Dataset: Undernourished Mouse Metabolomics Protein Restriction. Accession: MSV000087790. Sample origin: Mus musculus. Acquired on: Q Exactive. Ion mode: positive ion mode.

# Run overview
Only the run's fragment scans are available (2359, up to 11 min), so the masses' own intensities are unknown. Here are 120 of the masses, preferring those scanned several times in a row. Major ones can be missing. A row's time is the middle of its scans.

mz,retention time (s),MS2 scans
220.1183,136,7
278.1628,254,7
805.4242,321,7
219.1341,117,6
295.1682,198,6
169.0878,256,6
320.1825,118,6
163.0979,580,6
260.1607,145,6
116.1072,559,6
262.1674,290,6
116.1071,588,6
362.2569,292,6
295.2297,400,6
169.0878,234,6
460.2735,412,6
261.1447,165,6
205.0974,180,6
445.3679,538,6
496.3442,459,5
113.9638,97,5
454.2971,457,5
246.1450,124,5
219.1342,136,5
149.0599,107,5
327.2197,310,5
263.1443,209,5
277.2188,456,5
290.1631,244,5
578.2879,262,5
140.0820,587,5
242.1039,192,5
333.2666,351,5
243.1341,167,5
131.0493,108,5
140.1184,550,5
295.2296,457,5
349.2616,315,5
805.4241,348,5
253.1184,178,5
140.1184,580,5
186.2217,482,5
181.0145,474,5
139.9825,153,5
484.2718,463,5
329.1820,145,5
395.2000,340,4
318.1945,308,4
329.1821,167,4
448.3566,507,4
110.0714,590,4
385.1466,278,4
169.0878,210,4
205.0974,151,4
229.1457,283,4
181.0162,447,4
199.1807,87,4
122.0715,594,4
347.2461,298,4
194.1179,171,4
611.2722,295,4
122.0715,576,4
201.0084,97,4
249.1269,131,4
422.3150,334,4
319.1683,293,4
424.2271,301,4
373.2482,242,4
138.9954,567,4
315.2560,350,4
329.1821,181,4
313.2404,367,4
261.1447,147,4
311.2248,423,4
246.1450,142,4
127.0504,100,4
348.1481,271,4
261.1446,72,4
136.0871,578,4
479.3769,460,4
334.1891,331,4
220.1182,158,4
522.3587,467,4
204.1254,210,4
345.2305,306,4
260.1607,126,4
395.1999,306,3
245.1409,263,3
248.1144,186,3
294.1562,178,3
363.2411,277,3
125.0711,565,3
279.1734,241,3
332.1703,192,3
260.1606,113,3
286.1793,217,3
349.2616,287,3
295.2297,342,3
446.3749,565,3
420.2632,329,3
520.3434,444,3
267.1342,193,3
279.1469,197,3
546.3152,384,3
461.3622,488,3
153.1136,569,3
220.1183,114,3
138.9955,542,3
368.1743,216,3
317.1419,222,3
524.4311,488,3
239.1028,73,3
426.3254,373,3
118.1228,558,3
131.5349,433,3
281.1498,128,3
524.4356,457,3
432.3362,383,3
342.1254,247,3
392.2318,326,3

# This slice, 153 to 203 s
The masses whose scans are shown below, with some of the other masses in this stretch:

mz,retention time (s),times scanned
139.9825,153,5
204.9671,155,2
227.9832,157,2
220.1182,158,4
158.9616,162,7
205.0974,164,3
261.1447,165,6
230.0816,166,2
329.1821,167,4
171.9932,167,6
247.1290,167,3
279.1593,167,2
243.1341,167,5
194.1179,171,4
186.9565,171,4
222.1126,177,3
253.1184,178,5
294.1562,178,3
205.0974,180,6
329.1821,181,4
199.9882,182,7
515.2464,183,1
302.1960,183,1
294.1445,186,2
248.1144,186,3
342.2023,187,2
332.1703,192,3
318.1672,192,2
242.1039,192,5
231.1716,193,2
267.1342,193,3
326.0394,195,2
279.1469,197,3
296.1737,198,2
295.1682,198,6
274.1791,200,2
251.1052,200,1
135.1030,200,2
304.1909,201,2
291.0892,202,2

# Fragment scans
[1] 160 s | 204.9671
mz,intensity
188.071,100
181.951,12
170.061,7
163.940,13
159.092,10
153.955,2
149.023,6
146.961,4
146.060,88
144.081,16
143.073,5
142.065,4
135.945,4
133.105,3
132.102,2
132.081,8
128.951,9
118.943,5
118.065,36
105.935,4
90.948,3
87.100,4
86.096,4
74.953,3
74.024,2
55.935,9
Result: Reads as inorganic or metal-containing ion. This scan alone may not settle the call. Confidence 0.76.

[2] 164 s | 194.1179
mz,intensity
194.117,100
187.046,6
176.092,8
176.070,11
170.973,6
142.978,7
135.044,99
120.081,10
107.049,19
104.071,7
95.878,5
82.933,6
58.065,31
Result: Tentatively (4-carboxyphenyl)methyl-trimethylazanium, C[N+](C)(C)Cc1ccc(C(=O)O)cc1 or a related isomer (C11H16NO2, [M]+). Confidence 0.52.
Possible structures for C11H16NO2 [M]+ (probability):
(4-carboxyphenyl)methyl-trimethylazanium, C[N+](C)(C)Cc1ccc(C(=O)O)cc1 (0.48)
(3-carboxyphenyl)methyl-trimethylazanium, C[N+](C)(C)Cc1cccc(C(=O)O)c1 (0.06)
other (0.46)
Peak assignments:
194.117 C11H16NO2+ precursor
135.044 C8H7O2+ loss of C3H9N
120.081 C8H10N+ loss of C3H6O2
107.049 C7H7O+ loss of C4H9NO
104.071 C4H10NO2+ loss of C7H6
58.065 C3H8N+

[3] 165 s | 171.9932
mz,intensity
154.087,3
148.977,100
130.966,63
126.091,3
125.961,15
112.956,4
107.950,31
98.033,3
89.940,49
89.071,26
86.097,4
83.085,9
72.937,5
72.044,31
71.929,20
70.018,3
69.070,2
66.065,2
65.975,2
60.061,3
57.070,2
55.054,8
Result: Reads as inorganic or metal-containing ion. Confidence 0.80.

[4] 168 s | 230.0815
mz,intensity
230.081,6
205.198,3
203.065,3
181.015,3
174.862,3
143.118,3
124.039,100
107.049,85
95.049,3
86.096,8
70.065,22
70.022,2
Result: Likely formula C13H11NO3 ([M+H]+, ion C13H12NO3+). Confidence 0.92.
Possible structures for C13H11NO3 [M+H]+ (probability):
(2-hydroxyphenyl)methyl pyridine-3-carboxylate, O=C(OCc1ccccc1O)c1cccnc1 (0.17)
other (0.83)
Peak assignments:
230.081 C13H12NO3+ precursor
124.039 C6H6NO2+
107.049 C7H7O+

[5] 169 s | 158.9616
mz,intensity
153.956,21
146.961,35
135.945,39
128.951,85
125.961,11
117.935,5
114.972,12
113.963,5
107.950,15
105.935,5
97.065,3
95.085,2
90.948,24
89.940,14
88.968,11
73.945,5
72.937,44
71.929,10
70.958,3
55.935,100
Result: Reads as salt cluster ion. Confidence 0.80.

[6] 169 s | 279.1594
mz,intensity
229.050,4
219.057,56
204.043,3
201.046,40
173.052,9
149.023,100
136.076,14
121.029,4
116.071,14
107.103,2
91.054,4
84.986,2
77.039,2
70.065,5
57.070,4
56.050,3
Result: Likely Dibutyl phthalate, CCCCOC(=O)c1ccccc1C(=O)OCCCC or a close isomer (C16H22O4, [M+H]+). Confidence 0.77. Likely class: Benzene and substituted derivatives.
Peak assignments:
149.023 C8H5O3+
121.029 C7H5O2+
57.070 C4H9+

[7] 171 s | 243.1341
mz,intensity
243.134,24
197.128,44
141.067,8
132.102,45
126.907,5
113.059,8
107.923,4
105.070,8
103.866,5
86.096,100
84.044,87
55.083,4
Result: Likely formula C11H18N2O4 ([M+H]+, ion C11H19N2O4+). Confidence 0.85.
Possible structures for C11H18N2O4 [M+H]+ (probability):
Pyroglutamylleucine, CC(C)CC(NC(=O)C1CCC(=O)N1)C(=O)O (0.26)
other (0.74)
Peak assignments:
243.134 C11H19N2O4+ precursor
197.128 C10H17N2O2+ loss of CH2O2
141.067 C6H9N2O2+
132.102 C6H14NO2+
113.059 C6H9O2+
105.070 C8H9+
86.096 C5H12N+
84.044 C4H6NO+

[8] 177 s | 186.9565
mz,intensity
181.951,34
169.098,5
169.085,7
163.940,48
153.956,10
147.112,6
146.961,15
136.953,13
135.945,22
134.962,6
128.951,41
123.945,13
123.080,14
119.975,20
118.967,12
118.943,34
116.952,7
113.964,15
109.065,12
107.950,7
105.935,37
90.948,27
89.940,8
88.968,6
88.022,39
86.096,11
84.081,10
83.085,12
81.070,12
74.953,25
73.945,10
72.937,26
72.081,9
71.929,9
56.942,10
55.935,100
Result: Reads as inorganic or metal-containing ion. Confidence 0.80.

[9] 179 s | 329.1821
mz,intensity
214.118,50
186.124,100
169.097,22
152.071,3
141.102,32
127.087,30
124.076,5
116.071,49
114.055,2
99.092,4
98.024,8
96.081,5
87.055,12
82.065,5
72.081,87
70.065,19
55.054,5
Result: Tentatively Asn-Val-Pro, CC(C)C(NC(=O)C(N)CC(N)=O)C(=O)N1CCCC1C(=O)O or a related isomer (C14H24N4O5, [M+H]+). Confidence 0.62. Likely class: Carboxylic acids and derivatives.
Peak assignments:
214.118 C9H16N3O3+
186.124 C8H16N3O2+
169.097 C8H13N2O2+
141.102 C7H13N2O+
127.087 C6H11N2O+
124.076 C7H10NO+
116.071 C5H10NO2+
99.092 C5H11N2+
98.024 C4H4NO2+
96.081 C6H10N+
87.055 C3H7N2O+
82.065 C5H8N+
72.081 C4H10N+
70.065 C4H8N+
55.054 C4H7+

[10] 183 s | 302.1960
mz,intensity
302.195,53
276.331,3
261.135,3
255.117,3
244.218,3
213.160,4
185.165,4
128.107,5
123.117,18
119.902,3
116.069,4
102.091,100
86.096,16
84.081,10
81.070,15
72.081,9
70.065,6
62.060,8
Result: Best ion formula, uncertain: C15H28NO5+. This scan alone may not settle the call. Confidence 0.78.
Possible structures for C15H27NO5 [M+H]+ (probability):
CC1(C)CC(OC(=O)CCC(=O)O)CC(C)(C)N1CCO (0.12)
CCON1C(C)(C)CC(OC(=O)CCC(=O)O)CC1(C)C (0.04)
other (0.84)
Peak assignments:
302.195 C15H28NO5+ precursor
128.107 C7H14NO+
123.117 C9H15+
102.091 C5H12NO+
86.096 C5H12N+
84.081 C5H10N+
81.070 C6H9+
72.081 C4H10N+
70.065 C4H8N+
62.060 C2H8NO+

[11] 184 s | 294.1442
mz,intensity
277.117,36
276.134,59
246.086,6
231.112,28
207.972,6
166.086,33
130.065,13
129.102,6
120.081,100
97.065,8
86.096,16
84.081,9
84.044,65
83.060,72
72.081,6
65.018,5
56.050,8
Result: Tentatively Gln-Phe, NC(=O)CCC(N)C(=O)NC(Cc1ccccc1)C(=O)O or a related isomer (C14H19N3O4, [M+H]+). Confidence 0.69.
Peak assignments:
277.117 C14H17N2O4+ loss of NH3
276.134 C14H18N3O3+ loss of H2O
231.112 C13H15N2O2+ loss of CH5NO2
166.086 C9H12NO2+
130.065 C9H8N+
129.102 C6H13N2O+
120.081 C8H10N+
97.065 C6H9O+
86.096 C5H12N+
84.081 C5H10N+
84.044 C4H6NO+
83.060 C4H7N2+
72.081 C4H10N+
56.050 C3H6N+

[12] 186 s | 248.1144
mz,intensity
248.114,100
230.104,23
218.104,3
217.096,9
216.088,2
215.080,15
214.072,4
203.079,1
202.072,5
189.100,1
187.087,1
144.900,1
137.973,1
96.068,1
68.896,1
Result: Likely formula C11H13N5O2 ([M+H]+, ion C11H14N5O2+). Confidence 0.77.
Possible structures for C11H13N5O2 [M+H]+ (probability):
CC(CO)c1cn2c3nc[nH]c3c(=O)n(C)c2n1 (in silico) (0.17)
other (0.83)
Peak assignments:
248.114 C11H14N5O2+ precursor
230.104 C11H12N5O+ loss of H2O
218.104 C10H12N5O+ loss of CH2O
216.088 C10H10N5O+ loss of CH4O
214.072 C10H8N5O+
202.072 C9H8N5O+ loss of C2H6O

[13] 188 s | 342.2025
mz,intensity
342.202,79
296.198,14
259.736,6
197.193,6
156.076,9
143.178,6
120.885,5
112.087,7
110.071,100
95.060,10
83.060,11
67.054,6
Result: Likely formula C16H27N3O5 ([M+H]+, ion C16H28N3O5+). Confidence 0.86. Likely class: Carboxylic acids and derivatives.
Possible structures for C16H27N3O5 [M+H]+ (probability):
O=C(CC(O)CCCCCCCO)NC(Cc1cnc[nH]1)C(=O)O (in silico) (0.16)
other (0.84)
Peak assignments:
342.202 C16H28N3O5+ precursor
296.198 C15H26N3O3+ loss of CH2O2
197.193 C13H25O+
156.076 C6H10N3O2+
112.087 C5H10N3+
110.071 C5H8N3+
95.060 C5H7N2+
83.060 C4H7N2+
67.054 C5H7+

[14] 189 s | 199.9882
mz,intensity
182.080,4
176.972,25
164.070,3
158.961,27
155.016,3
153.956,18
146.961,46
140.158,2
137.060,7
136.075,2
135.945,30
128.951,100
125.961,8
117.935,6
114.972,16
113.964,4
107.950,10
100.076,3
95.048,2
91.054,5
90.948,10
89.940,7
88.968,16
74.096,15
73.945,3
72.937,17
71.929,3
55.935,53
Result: Reads as inorganic or metal-containing ion. Confidence 0.80.

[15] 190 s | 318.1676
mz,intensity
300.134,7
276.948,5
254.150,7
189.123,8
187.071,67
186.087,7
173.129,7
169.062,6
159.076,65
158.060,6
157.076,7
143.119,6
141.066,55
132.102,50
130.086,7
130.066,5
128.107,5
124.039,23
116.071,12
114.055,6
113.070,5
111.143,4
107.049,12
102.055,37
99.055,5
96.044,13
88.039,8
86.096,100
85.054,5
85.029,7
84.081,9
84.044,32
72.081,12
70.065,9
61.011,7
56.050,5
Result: Tentatively Gly-Glu-Leu, CC(C)CC(NC(=O)C(CCC(=O)O)NC(=O)CN)C(=O)O or a related isomer (C13H23N3O6, [M+H]+). Confidence 0.51. Likely class: Carboxylic acids and derivatives.
Possible structures for C13H23N3O6 [M+H]+ (probability):
Gly-Glu-Leu, CC(C)CC(NC(=O)C(CCC(=O)O)NC(=O)CN)C(=O)O (0.33)
Gly-Glu-Ile, CCC(C)C(NC(=O)C(CCC(=O)O)NC(=O)CN)C(=O)O (0.09)
other (0.58)
Peak assignments:
189.123 C8H17N2O3+
187.071 C7H11N2O4+
186.087 C7H12N3O3+
173.129 C8H17N2O2+
169.062 C7H9N2O3+
159.076 C6H11N2O3+
158.060 C10H8NO+
157.076 C10H9N2+
143.119 C7H15N2O+
141.066 C6H9N2O2+
132.102 C6H14NO2+
130.086 C6H12NO2+
130.066 C9H8N+
128.107 C7H14NO+
124.039 C6H6NO2+
116.071 C5H10NO2+
114.055 C5H8NO2+
113.070 C5H9N2O+
107.049 C7H7O+
102.055 C4H8NO2+
99.055 C4H7N2O+
96.044 C5H6NO+
88.039 C3H6NO2+
86.096 C5H12N+
85.029 C4H5O2+
84.081 C5H10N+
84.044 C4H6NO+
72.081 C4H10N+
70.065 C4H8N+
56.050 C3H6N+

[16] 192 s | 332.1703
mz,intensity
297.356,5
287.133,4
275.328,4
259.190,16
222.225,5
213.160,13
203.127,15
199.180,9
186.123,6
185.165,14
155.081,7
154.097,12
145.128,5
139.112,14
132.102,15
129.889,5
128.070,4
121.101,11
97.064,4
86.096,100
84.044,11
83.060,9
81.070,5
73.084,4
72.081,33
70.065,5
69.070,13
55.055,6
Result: Best ion formula, uncertain: C15H26NO7+. Confidence 0.57.
Peak assignments:
203.127 C10H19O4+
139.112 C9H15O+
132.102 C6H14NO2+
128.070 C6H10NO2+
121.101 C9H13+
97.064 C6H9O+
86.096 C5H12N+
84.044 C4H6NO+
81.070 C6H9+
72.081 C4H10N+
70.065 C4H8N+
69.070 C5H9+
55.055 C4H7+

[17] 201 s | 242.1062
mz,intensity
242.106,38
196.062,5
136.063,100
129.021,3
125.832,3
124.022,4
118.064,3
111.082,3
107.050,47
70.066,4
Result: Likely formula C12H11N5O ([M+H]+, ion C12H12N5O+). Confidence 0.96.
Peak assignments:
242.106 C12H12N5O+ precursor
196.062 C10H6N5+ loss of C2H6O
136.063 C5H6N5+
107.050 C7H7O+

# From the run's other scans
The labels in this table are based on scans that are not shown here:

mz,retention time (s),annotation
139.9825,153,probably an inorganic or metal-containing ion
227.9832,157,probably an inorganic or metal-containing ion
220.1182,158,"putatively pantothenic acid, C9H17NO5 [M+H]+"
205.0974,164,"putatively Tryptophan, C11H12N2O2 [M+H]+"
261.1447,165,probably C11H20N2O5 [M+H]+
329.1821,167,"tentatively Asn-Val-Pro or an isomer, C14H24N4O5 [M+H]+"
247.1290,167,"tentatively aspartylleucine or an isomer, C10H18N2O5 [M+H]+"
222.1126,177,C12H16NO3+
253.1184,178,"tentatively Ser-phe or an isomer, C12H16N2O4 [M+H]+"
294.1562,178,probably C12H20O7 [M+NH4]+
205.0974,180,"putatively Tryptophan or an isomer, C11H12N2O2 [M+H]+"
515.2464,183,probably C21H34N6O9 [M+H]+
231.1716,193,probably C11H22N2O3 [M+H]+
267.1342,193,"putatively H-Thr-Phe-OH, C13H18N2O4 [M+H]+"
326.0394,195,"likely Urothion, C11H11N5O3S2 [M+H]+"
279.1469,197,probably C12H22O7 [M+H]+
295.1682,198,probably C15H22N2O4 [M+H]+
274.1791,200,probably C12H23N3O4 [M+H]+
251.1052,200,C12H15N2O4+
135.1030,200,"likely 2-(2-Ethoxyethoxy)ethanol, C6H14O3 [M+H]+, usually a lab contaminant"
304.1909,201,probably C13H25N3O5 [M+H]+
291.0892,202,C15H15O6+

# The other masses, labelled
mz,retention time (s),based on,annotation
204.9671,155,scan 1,probably an inorganic or metal-containing ion
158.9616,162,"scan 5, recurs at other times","probably a salt cluster ion (perhaps background, or a peak's tail)"
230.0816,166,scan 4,probably C13H11NO3 [M+H]+
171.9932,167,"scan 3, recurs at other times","probably an inorganic or metal-containing ion (perhaps background, or a peak's tail)"
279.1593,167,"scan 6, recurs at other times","likely Dibutyl phthalate or an isomer, C16H22O4 [M+H]+, usually a lab contaminant (perhaps background, or a peak's tail)"
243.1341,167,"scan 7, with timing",probably [M+H-H2O]+ of the molecule that gives 261.1447 (C11H20N2O5)
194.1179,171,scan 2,"tentatively (4-carboxyphenyl)methyl-trimethylazanium or an isomer, C11H16NO2 [M]+, usually a lab contaminant"
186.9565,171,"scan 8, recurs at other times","probably an inorganic or metal-containing ion (perhaps background, or a peak's tail)"
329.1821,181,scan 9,"tentatively Asn-Val-Pro or an isomer, C14H24N4O5 [M+H]+"
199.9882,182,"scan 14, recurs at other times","probably an inorganic or metal-containing ion (perhaps background, or a peak's tail)"
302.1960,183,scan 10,tentatively C15H28NO5+
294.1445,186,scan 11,"tentatively Gln-Phe or an isomer, C14H19N3O4 [M+H]+"
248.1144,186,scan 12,probably C11H13N5O2 [M+H]+
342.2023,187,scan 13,probably C16H27N3O5 [M+H]+
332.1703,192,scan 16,tentatively C15H26NO7+
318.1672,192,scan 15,"tentatively Gly-Glu-Leu or an isomer, C13H23N3O6 [M+H]+"
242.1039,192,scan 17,probably C12H11N5O [M+H]+
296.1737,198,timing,probably [M+NH4]+ of the molecule that gives 279.1469 (C12H22O7)

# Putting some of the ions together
- At 165 s, 2 masses probably come from one molecule, C11H20N2O5: 261.1447 [M+H]+ and 243.1341 [M+H-H2O]+.
- At 197 s, 2 masses probably come from one molecule, C12H22O7: 279.1469 [M+H]+ and 296.1737 [M+NH4]+.